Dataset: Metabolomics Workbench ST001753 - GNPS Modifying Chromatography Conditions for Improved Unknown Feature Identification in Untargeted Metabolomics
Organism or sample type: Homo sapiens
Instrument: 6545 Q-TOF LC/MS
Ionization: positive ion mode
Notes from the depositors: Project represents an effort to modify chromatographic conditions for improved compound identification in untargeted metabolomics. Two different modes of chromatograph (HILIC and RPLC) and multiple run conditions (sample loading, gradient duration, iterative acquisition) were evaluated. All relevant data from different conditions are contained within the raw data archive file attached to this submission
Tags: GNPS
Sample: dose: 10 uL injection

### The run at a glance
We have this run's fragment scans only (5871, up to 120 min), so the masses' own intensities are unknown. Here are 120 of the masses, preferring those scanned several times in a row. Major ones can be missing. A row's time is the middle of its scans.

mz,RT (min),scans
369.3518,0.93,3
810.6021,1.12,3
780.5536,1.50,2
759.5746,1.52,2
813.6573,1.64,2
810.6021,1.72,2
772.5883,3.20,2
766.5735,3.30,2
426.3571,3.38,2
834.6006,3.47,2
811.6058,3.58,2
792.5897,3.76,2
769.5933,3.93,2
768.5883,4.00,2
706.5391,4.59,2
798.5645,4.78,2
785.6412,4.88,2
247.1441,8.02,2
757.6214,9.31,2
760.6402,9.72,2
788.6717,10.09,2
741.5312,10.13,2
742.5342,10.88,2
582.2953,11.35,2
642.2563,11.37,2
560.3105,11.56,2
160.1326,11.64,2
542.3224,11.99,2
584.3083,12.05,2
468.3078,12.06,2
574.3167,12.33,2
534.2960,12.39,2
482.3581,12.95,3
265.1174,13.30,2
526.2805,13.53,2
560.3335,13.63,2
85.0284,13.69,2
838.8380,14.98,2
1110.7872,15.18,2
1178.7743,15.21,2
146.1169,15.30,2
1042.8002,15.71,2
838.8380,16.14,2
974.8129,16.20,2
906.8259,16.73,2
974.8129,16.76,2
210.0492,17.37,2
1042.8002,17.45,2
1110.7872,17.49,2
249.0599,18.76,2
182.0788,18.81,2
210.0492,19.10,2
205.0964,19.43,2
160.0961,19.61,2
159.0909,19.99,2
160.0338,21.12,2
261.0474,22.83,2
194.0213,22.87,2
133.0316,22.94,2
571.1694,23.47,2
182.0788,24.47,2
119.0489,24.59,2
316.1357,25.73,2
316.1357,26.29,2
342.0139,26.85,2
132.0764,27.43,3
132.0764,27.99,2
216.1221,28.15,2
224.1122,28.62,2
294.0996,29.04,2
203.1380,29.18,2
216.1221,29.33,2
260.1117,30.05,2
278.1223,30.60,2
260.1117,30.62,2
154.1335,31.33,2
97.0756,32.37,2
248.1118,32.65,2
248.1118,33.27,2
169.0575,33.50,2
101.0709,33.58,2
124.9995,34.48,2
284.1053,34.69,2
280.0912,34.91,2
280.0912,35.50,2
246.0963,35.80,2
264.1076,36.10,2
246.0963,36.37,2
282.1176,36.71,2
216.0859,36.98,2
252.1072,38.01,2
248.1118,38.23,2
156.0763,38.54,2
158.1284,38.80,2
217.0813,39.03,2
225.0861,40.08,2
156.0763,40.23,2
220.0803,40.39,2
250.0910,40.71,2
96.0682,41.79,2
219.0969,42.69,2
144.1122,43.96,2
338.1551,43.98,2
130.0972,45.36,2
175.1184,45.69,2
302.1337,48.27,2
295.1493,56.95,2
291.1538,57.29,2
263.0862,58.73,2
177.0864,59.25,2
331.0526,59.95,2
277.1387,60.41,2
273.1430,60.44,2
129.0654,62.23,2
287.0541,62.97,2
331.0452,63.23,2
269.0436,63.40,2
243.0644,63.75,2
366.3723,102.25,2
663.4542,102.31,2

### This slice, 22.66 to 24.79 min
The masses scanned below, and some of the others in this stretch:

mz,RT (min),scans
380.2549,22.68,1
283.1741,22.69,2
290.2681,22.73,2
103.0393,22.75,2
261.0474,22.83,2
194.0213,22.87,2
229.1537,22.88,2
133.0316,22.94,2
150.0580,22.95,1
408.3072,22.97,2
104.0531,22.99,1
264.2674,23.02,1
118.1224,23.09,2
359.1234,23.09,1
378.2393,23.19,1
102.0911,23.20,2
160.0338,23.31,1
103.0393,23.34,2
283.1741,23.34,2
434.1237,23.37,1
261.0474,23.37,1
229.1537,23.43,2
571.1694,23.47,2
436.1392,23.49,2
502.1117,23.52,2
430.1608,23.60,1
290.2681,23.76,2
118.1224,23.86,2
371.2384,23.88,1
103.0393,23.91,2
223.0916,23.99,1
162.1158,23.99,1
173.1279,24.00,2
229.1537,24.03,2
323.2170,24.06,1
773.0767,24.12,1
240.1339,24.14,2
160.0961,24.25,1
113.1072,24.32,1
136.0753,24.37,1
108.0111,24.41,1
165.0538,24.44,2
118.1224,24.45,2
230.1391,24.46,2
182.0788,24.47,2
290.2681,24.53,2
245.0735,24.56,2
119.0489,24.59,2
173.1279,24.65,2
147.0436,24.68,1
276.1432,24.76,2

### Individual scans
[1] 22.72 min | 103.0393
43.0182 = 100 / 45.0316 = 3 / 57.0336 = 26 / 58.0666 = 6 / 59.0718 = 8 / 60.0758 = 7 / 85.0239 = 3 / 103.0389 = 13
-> Tentatively Acetoacetic acid, CC(=O)CC(=O)O (C4H6O3, [M+H]+). Estimated probability 0.61.
Peaks:
43.0182 = C2H3O+ loss of C2H4O2
57.0336 = C3H5O+ loss of CH2O2
103.0389 = C4H7O3+ precursor
Ranked candidates for C4H6O3 [M+H]+:
0.61 Acetoacetic acid, CC(=O)CC(=O)O
0.39 other

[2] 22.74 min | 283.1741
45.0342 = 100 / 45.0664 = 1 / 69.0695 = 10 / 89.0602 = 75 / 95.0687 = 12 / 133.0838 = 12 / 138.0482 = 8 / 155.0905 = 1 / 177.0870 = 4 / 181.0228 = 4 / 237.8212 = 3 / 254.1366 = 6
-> Tentatively Hexaethylene glycol, OCCOCCOCCOCCOCCOCCO (C12H26O7, [M+H]+). Estimated probability 0.68. Likely class: Organooxygen compounds.
Peaks:
45.0342 = C2H5O+
69.0695 = C5H9+
89.0602 = C4H9O2+ loss of C8H18O5
Ranked candidates for C12H26O7 [M+H]+:
0.68 Hexaethylene glycol, OCCOCCOCCOCCOCCOCCO
0.32 other

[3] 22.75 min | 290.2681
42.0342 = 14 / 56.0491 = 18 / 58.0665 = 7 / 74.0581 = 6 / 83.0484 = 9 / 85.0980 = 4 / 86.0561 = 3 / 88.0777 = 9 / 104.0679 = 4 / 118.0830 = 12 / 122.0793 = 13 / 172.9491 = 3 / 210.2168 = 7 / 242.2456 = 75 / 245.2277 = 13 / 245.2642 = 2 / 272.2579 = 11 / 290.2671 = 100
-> The ion is C16H36NO3+. A better scan would help confirm this.

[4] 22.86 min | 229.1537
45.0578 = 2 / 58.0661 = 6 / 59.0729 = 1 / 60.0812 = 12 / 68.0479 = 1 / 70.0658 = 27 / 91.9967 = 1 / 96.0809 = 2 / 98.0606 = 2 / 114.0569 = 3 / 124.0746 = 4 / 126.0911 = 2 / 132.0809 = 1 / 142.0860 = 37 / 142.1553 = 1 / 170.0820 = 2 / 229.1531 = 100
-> Tentatively Tmap, CC(C(=O)N1CCCC1C(=O)[O-])[N+](C)(C)C (C11H21N2O3, [M]+). Estimated probability 0.70. Likely class: Carboxylic acids and derivatives.
Peaks:
58.0661 = C3H8N+ loss of C8H13NO3
60.0812 = C3H10N+ loss of C8H11NO3
70.0658 = C4H8N+ loss of C7H13NO3
96.0809 = C6H10N+ loss of C5H11NO3
98.0606 = C5H8NO+ loss of C6H13NO2
124.0746 = C7H10NO+ loss of C4H11NO2
126.0911 = C7H12NO+ loss of C4H9NO2
142.0860 = C7H12NO2+ loss of C4H9NO
170.0820 = C8H12NO3+ loss of C3H9N
229.1531 = C11H21N2O3+ precursor
Ranked candidates for C11H20N2O3 [M]+:
0.70 Tmap, CC(C(=O)N1CCCC1C(=O)[O-])[N+](C)(C)C
0.30 other

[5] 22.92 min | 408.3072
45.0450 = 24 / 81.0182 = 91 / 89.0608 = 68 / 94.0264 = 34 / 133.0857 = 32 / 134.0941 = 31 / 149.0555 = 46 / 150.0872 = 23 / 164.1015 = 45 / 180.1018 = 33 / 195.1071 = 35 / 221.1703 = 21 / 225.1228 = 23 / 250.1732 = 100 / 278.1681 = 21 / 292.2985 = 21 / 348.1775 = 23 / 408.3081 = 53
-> By mass alone: 89.0608 C4H9O2+.

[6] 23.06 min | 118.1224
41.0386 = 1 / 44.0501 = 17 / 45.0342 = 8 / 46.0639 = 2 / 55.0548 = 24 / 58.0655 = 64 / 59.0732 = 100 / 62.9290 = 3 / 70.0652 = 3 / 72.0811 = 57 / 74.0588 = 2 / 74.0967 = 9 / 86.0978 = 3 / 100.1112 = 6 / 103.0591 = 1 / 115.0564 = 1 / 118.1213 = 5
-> [M+H]+ of C6H15NO, probably N,N-Diethylethanolamine, CCN(CC)CCO. Estimated probability 0.79. Likely class: Organonitrogen compounds.
Peaks:
44.0501 = C2H6N+ loss of C4H10O
45.0342 = C2H5O+ loss of C4H11N
55.0548 = C4H7+
58.0655 = C3H8N+ loss of C3H8O
72.0811 = C4H10N+ loss of C2H6O
74.0967 = C4H12N+ loss of C2H4O
100.1112 = C6H14N+ loss of H2O
118.1213 = C6H16NO+ precursor
Ranked candidates for C6H15NO [M+H]+:
0.79 N,N-Diethylethanolamine, CCN(CC)CCO
0.21 other

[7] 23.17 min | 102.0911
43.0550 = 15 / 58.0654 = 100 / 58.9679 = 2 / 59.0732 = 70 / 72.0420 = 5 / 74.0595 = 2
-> Tentatively Glycine betaine aldehyde, C[N+](C)(C)CC=O or a related isomer (C5H12NO, [M]+). Estimated probability 0.59.
Peaks:
43.0550 = C3H7+ loss of C2H5NO
58.0654 = C3H8N+ loss of C2H4O
Ranked candidates for C5H12NO [M]+:
0.11 Glycine betaine aldehyde, C[N+](C)(C)CC=O
0.89 other

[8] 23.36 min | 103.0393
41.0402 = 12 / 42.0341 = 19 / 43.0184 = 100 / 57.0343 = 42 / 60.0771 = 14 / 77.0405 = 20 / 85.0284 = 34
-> Tentatively Acetoacetic acid, CC(=O)CC(=O)O (C4H6O3, [M+H]+). Estimated probability 0.60.
Peaks:
43.0184 = C2H3O+ loss of C2H4O2
57.0343 = C3H5O+ loss of CH2O2
85.0284 = C4H5O2+ loss of H2O
Ranked candidates for C4H6O3 [M+H]+:
0.60 Acetoacetic acid, CC(=O)CC(=O)O
0.40 other

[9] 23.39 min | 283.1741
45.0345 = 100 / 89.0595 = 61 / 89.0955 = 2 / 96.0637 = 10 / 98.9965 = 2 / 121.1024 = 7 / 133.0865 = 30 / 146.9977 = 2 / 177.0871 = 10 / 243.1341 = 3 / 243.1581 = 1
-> Tentatively Hexaethylene glycol, OCCOCCOCCOCCOCCOCCO (C12H26O7, [M+H]+). Estimated probability 0.69. Likely class: Organooxygen compounds.
Peaks:
45.0345 = C2H5O+
89.0595 = C4H9O2+ loss of C8H18O5
133.0865 = C6H13O3+ loss of C6H14O4
Ranked candidates for C12H26O7 [M+H]+:
0.69 Hexaethylene glycol, OCCOCCOCCOCCOCCOCCO
0.31 other

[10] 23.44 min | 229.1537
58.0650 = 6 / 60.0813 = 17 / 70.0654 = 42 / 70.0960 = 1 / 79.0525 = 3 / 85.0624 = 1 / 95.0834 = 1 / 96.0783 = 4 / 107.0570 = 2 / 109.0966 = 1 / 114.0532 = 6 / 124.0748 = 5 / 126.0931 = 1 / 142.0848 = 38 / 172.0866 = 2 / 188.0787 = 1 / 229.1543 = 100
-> The ion is C11H21N2O3+. A better scan would help confirm this. Estimated probability 0.94.
Peaks:
58.0650 = C3H8N+ loss of C8H13NO3
60.0813 = C3H10N+ loss of C8H11NO3
70.0654 = C4H8N+ loss of C7H13NO3
124.0748 = C7H10NO+ loss of C4H11NO2
229.1543 = C11H21N2O3+ precursor

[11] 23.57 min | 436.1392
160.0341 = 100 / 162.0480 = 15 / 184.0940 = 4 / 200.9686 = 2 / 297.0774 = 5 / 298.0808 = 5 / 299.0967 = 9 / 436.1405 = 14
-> Tentative formulas, best first: C19H27NNaO7S+ 0.20.

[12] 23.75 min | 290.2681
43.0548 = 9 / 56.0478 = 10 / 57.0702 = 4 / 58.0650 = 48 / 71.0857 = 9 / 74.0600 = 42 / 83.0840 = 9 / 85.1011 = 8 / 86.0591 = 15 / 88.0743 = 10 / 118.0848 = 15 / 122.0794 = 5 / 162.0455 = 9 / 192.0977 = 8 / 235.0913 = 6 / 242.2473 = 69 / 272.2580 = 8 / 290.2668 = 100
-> Tentatively N,N-bis(2-hydroxyethyl)dodecan-1-amine oxide, CCCCCCCCCCCC[N+]([O-])(CCO)CCO or a related isomer (C16H35NO3, [M+H]+). Estimated probability 0.51. Likely class: Organonitrogen compounds.
Peaks:
43.0548 = C3H7+
57.0702 = C4H9+
58.0650 = C3H8N+
71.0857 = C5H11+
74.0600 = C3H8NO+
85.1011 = C6H13+
86.0591 = C4H8NO+
242.2473 = C15H32NO+ loss of CH4O2
272.2580 = C16H34NO2+ loss of H2O
290.2668 = C16H36NO3+ precursor
Ranked candidates for C16H35NO3 [M+H]+:
0.30 N,N-bis(2-hydroxyethyl)dodecan-1-amine oxide, CCCCCCCCCCCC[N+]([O-])(CCO)CCO
0.70 other

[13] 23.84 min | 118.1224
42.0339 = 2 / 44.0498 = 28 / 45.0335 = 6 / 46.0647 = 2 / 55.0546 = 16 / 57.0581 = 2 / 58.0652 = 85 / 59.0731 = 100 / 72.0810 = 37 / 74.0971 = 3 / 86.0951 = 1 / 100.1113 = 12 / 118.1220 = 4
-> [M+H]+ of C6H15NO, probably N,N-Diethylethanolamine, CCN(CC)CCO. Estimated probability 0.80.
Peaks:
44.0498 = C2H6N+ loss of C4H10O
45.0335 = C2H5O+ loss of C4H11N
55.0546 = C4H7+
58.0652 = C3H8N+ loss of C3H8O
72.0810 = C4H10N+ loss of C2H6O
100.1113 = C6H14N+ loss of H2O
118.1220 = C6H16NO+ precursor
Ranked candidates for C6H15NO [M+H]+:
0.80 N,N-Diethylethanolamine, CCN(CC)CCO
0.20 other

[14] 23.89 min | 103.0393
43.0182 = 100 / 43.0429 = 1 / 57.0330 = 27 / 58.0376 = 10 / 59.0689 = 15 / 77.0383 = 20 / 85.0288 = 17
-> Tentatively Acetoacetic acid, CC(=O)CC(=O)O (C4H6O3, [M+H]+). Estimated probability 0.60.
Peaks:
43.0182 = C2H3O+ loss of C2H4O2
57.0330 = C3H5O+ loss of CH2O2
85.0288 = C4H5O2+ loss of H2O
Ranked candidates for C4H6O3 [M+H]+:
0.60 Acetoacetic acid, CC(=O)CC(=O)O
0.40 other

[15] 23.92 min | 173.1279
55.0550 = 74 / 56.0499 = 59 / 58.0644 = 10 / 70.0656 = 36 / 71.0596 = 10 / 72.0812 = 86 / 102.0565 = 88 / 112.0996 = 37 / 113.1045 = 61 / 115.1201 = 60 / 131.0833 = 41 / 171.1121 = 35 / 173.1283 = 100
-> Likely formula C8H16N2O2 ([M+H]+, ion C8H17N2O2+). Estimated probability 0.99.
Peaks:
55.0550 = C4H7+ loss of C4H10N2O2
56.0499 = C3H6N+ loss of C5H11NO2
58.0644 = C3H8N+ loss of C5H9NO2
70.0656 = C4H8N+ loss of C4H9NO2
71.0596 = C3H7N2+ loss of C5H10O2
72.0812 = C4H10N+ loss of C4H7NO2
173.1283 = C8H17N2O2+ precursor
Ranked candidates for C8H16N2O2 [M+H]+:
0.16 2-(2-ethylpiperazin-1-yl)acetic acid, CCC1CNCCN1CC(=O)O
0.84 other

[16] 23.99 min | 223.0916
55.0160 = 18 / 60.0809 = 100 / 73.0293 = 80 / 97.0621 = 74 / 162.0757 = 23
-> By mass alone: 73.0293 C3H5O2+, 60.0809 C3H10N+.

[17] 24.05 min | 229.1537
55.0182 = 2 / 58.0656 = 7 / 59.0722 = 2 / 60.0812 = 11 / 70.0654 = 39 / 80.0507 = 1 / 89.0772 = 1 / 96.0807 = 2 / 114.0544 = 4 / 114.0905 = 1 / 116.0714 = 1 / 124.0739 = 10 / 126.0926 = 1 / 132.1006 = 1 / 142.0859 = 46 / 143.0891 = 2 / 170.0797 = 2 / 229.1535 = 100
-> [M]+ of C11H21N2O3, probably Tmap, CC(C(=O)N1CCCC1C(=O)[O-])[N+](C)(C)C. Estimated probability 0.70. Likely class: Carboxylic acids and derivatives.
Peaks:
55.0182 = C3H3O+ loss of C8H18N2O2
58.0656 = C3H8N+ loss of C8H13NO3
60.0812 = C3H10N+ protonated trimethylamine
70.0654 = C4H8N+ pyrrolinium (proline/pyrrolidine immonium)
96.0807 = C6H10N+ loss of C5H11NO3
114.0544 = C5H8NO2+ loss of C6H13NO
142.0859 = C7H12NO2+ loss of C4H9NO
229.1535 = C11H21N2O3+ precursor
Ranked candidates for C11H20N2O3 [M]+:
0.70 Tmap, CC(C(=O)N1CCCC1C(=O)[O-])[N+](C)(C)C
0.30 other

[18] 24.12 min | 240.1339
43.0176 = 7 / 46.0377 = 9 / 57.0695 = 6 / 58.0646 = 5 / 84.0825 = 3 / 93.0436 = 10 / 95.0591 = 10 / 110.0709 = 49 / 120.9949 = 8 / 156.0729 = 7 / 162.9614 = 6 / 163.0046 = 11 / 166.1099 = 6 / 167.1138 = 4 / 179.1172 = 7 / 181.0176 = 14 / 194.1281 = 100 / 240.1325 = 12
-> Likely formula C11H17N3O3 ([M+H]+, ion C11H18N3O3+). Estimated probability 0.96. Likely class: Carboxylic acids and derivatives.
Peaks:
43.0176 = C2H3O+ loss of C9H15N3O2
57.0695 = C4H9+ loss of C7H9N3O3
58.0646 = C3H8N+ loss of C8H10N2O3
93.0436 = C5H5N2+ loss of C6H13NO3
110.0709 = C5H8N3+ loss of C6H10O3
179.1172 = C10H15N2O+ loss of CH3NO2
194.1281 = C10H16N3O+ loss of CH2O2
240.1325 = C11H18N3O3+ precursor

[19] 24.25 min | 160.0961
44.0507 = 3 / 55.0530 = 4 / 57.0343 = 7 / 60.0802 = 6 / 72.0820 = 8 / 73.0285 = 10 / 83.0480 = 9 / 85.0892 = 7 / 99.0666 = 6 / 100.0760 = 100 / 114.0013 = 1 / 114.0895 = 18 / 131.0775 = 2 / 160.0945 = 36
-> The ion is C7H14NO3+. Estimated probability 0.99.
Peaks:
57.0343 = C3H5O+ loss of C4H9NO2
60.0802 = C3H10N+ loss of C4H4O3
73.0285 = C3H5O2+ loss of C4H9NO
83.0480 = C5H7O+ loss of C2H7NO2
100.0760 = C5H10NO+ loss of C2H4O2

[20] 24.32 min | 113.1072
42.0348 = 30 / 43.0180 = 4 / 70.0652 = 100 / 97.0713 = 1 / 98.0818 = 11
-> The ion is C6H13N2+. Estimated probability 1.00.
Peaks:
42.0348 = C2H4N+ loss of C4H9N
70.0652 = C4H8N+ loss of C2H5N

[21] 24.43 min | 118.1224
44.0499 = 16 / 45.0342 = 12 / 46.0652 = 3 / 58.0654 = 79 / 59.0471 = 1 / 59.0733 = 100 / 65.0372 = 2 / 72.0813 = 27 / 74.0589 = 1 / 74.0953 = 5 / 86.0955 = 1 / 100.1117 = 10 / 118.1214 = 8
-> [M+H]+ of C6H15NO, probably N,N-Diethylethanolamine, CCN(CC)CCO. Estimated probability 0.80. Likely class: Organonitrogen compounds.
Peaks:
44.0499 = C2H6N+ loss of C4H10O
45.0342 = C2H5O+ loss of C4H11N
58.0654 = C3H8N+ loss of C3H8O
72.0813 = C4H10N+ loss of C2H6O
74.0953 = C4H12N+ loss of C2H4O
100.1117 = C6H14N+ loss of H2O
118.1214 = C6H16NO+ precursor
Ranked candidates for C6H15NO [M+H]+:
0.80 N,N-Diethylethanolamine, CCN(CC)CCO
0.20 other

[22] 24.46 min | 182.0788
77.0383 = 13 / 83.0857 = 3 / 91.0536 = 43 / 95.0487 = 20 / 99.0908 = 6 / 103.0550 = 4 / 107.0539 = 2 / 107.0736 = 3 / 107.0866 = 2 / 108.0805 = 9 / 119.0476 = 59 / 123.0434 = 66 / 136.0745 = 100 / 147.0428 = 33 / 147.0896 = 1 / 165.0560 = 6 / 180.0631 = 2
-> Tentative composition C7H13NNaO3+. Another ion of the same compound would help confirm this. Estimated probability 0.58.
Peaks:
77.0383 = C6H5+
91.0536 = C7H7+
95.0487 = C6H7O+
108.0805 = C7H10N+
119.0476 = C6H8NaO+ loss of CH5NO2
123.0434 = C7H7O2+

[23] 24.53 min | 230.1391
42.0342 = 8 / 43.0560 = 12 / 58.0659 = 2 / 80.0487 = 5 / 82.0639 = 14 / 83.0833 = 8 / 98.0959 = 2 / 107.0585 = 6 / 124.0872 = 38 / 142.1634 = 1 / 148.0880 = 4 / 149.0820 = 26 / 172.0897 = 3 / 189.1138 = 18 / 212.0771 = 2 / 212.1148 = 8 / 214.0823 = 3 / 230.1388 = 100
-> The ion is C12H16N5+. Estimated probability 0.92. Likely class: Diazines. A better scan would help confirm this.
Peaks:
42.0342 = C2H4N+ loss of C10H12N4
58.0659 = C3H8N+ loss of C9H8N4
80.0487 = C5H6N+ loss of C7H10N4
98.0959 = C6H12N+ loss of C6H4N4
124.0872 = C6H10N3+ loss of C6H6N2
149.0820 = C7H9N4+ loss of C5H7N
189.1138 = C10H13N4+ loss of C2H3N
230.1388 = C12H16N5+ precursor

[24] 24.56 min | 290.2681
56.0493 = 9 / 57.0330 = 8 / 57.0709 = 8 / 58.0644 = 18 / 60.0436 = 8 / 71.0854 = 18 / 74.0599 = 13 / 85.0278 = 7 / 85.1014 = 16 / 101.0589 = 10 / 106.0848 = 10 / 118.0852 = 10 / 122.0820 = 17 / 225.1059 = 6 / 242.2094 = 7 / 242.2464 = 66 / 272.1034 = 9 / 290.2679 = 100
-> Tentatively N,N-bis(2-hydroxyethyl)dodecan-1-amine oxide, CCCCCCCCCCCC[N+]([O-])(CCO)CCO or a related isomer (C16H35NO3, [M+H]+). Estimated probability 0.51.
Peaks:
56.0493 = C3H6N+
57.0330 = C3H5O+
57.0709 = C4H9+
58.0644 = C3H8N+
60.0436 = C2H6NO+
71.0854 = C5H11+
74.0599 = C3H8NO+
85.0278 = C4H5O2+
85.1014 = C6H13+
101.0589 = C5H9O2+
118.0852 = C5H12NO2+ loss of C11H24O
122.0820 = C4H12NO3+ loss of C12H24
242.2464 = C15H32NO+ loss of CH4O2
290.2679 = C16H36NO3+ precursor

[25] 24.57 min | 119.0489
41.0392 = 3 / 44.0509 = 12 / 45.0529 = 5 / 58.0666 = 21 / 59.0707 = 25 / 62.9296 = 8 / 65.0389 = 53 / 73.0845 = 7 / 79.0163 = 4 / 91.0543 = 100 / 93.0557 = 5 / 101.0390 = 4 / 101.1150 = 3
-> The ion is C8H7O+. Estimated probability 0.99.
Peaks:
65.0389 = C5H5+ loss of C3H2O
91.0543 = C7H7+ loss of CO

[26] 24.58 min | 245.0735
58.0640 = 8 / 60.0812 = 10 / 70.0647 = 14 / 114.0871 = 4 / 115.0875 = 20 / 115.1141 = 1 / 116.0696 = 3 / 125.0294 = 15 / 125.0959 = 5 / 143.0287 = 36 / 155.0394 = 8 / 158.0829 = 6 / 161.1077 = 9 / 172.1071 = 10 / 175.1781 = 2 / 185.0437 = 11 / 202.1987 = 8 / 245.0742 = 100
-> By mass alone: 116.0696 C5H10NO2+, 115.0875 C5H11N2O+, 60.0812 C3H10N+, 58.0640 C3H8N+.

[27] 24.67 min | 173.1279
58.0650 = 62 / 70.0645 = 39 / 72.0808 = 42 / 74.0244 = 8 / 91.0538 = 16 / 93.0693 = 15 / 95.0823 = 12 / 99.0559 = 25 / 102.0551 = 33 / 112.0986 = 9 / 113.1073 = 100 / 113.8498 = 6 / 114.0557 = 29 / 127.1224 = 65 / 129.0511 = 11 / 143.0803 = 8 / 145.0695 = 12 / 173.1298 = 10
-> Likely formula C8H16N2O2 ([M+H]+, ion C8H17N2O2+). Estimated probability 0.79.
Peaks:
58.0650 = C3H8N+ loss of C5H9NO2
70.0645 = C4H8N+ loss of C4H9NO2
72.0808 = C4H10N+ loss of C4H7NO2
74.0244 = C2H4NO2+ loss of C6H13N
91.0538 = C7H7+
93.0693 = C7H9+
99.0559 = C4H7N2O+ loss of C4H10O
102.0551 = C4H8NO2+ loss of C4H9N
113.1073 = C6H13N2+ loss of C2H4O2
114.0557 = C5H8NO2+ loss of C3H9N
127.1224 = C7H15N2+ loss of CH2O2
143.0803 = C6H11N2O2+ loss of C2H6
173.1298 = C8H17N2O2+ precursor

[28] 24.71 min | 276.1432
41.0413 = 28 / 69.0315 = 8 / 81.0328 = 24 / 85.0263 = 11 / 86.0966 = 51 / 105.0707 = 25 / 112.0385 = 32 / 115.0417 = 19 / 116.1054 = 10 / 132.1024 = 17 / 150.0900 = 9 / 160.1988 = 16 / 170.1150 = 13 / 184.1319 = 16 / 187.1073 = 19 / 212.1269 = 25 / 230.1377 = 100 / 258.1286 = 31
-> Tentative composition C12H22NO6+. Estimated probability 0.59.
Peaks:
81.0328 = C5H5O+ loss of C7H17NO5
86.0966 = C5H12N+ loss of C7H10O6
105.0707 = C8H9+
112.0385 = C5H6NO2+ loss of C7H16O4
115.0417 = C8H5N+•
132.1024 = C6H14NO2+ loss of C6H8O4
184.1319 = C10H18NO2+ loss of C2H4O4
212.1269 = C11H18NO3+ loss of CH2O2 + H2O
230.1377 = C11H20NO4+ loss of CH2O2

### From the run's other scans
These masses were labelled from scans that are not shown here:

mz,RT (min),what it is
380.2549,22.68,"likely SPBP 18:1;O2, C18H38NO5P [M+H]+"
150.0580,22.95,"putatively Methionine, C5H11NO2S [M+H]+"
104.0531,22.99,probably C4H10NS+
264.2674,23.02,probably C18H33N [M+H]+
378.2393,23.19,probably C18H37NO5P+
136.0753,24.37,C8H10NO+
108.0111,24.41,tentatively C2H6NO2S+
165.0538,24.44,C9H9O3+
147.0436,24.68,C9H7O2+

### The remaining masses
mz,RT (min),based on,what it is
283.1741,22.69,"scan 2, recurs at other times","tentatively Hexaethylene glycol, C12H26O7 [M+H]+, usually a lab contaminant (perhaps background, or a peak's tail)"
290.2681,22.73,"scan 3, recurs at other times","probably C16H36NO3+ (perhaps background, or a peak's tail)"
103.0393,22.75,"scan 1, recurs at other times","tentatively Acetoacetic acid, C4H6O3 [M+H]+ (perhaps background, or a peak's tail)"
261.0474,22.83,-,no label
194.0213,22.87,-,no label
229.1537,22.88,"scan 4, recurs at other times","tentatively Tmap, C11H21N2O3 [M]+ (perhaps background, or a peak's tail)"
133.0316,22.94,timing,probably [M+H-NH3]+ of the molecule that gives 150.0580 (putatively Methionine)
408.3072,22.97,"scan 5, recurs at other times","no label (perhaps background, or a peak's tail)"
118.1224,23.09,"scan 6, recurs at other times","likely N,N-Diethylethanolamine, C6H15NO [M+H]+, usually a lab contaminant (perhaps background, or a peak's tail)"
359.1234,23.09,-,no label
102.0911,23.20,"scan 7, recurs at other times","tentatively Glycine betaine aldehyde or an isomer, C5H12NO [M]+ (perhaps background, or a peak's tail)"
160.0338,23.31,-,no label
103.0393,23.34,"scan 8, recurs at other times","tentatively Acetoacetic acid, C4H6O3 [M+H]+ (perhaps background, or a peak's tail)"
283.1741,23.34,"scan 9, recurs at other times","tentatively Hexaethylene glycol, C12H26O7 [M+H]+, usually a lab contaminant (perhaps background, or a peak's tail)"
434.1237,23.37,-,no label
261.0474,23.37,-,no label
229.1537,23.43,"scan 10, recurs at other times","probably C11H21N2O3+ (perhaps background, or a peak's tail)"
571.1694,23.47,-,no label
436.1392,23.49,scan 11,no label
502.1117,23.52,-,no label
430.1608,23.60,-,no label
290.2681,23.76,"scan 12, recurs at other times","tentatively N,N-bis(2-hydroxyethyl)dodecan-1-amine oxide or an isomer, C16H35NO3 [M+H]+, usually a lab contaminant (perhaps background, or a peak's tail)"
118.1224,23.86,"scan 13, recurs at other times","likely N,N-Diethylethanolamine, C6H15NO [M+H]+, usually a lab contaminant (perhaps background, or a peak's tail)"
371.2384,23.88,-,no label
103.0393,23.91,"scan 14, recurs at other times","tentatively Acetoacetic acid, C4H6O3 [M+H]+ (perhaps background, or a peak's tail)"
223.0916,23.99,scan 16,no label
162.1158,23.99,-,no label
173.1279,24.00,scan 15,probably C8H16N2O2 [M+H]+
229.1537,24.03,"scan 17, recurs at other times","likely Tmap, C11H21N2O3 [M]+ (perhaps background, or a peak's tail)"
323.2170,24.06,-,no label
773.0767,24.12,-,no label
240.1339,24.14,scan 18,probably C11H17N3O3 [M+H]+
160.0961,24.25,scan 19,C7H14NO3+
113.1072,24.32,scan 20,C6H13N2+
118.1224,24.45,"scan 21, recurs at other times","likely N,N-Diethylethanolamine, C6H15NO [M+H]+, usually a lab contaminant (perhaps background, or a peak's tail)"
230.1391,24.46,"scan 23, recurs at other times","probably C12H16N5+ (perhaps background, or a peak's tail)"
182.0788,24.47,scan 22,tentatively C7H13NNaO3+
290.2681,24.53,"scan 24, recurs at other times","tentatively N,N-bis(2-hydroxyethyl)dodecan-1-amine oxide or an isomer, C16H35NO3 [M+H]+, usually a lab contaminant (perhaps background, or a peak's tail)"
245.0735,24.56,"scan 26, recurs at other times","no label (perhaps background, or a peak's tail)"
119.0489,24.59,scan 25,C8H7O+
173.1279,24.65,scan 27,probably C8H16N2O2 [M+H]+
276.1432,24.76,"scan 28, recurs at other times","tentatively C12H22NO6+ (perhaps background, or a peak's tail)"

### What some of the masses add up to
- At 22.95 min, 2 masses probably come from one molecule, putatively Methionine (C5H11NO2S): 150.0580 [M+H]+ and 133.0316 [M+H-NH3]+.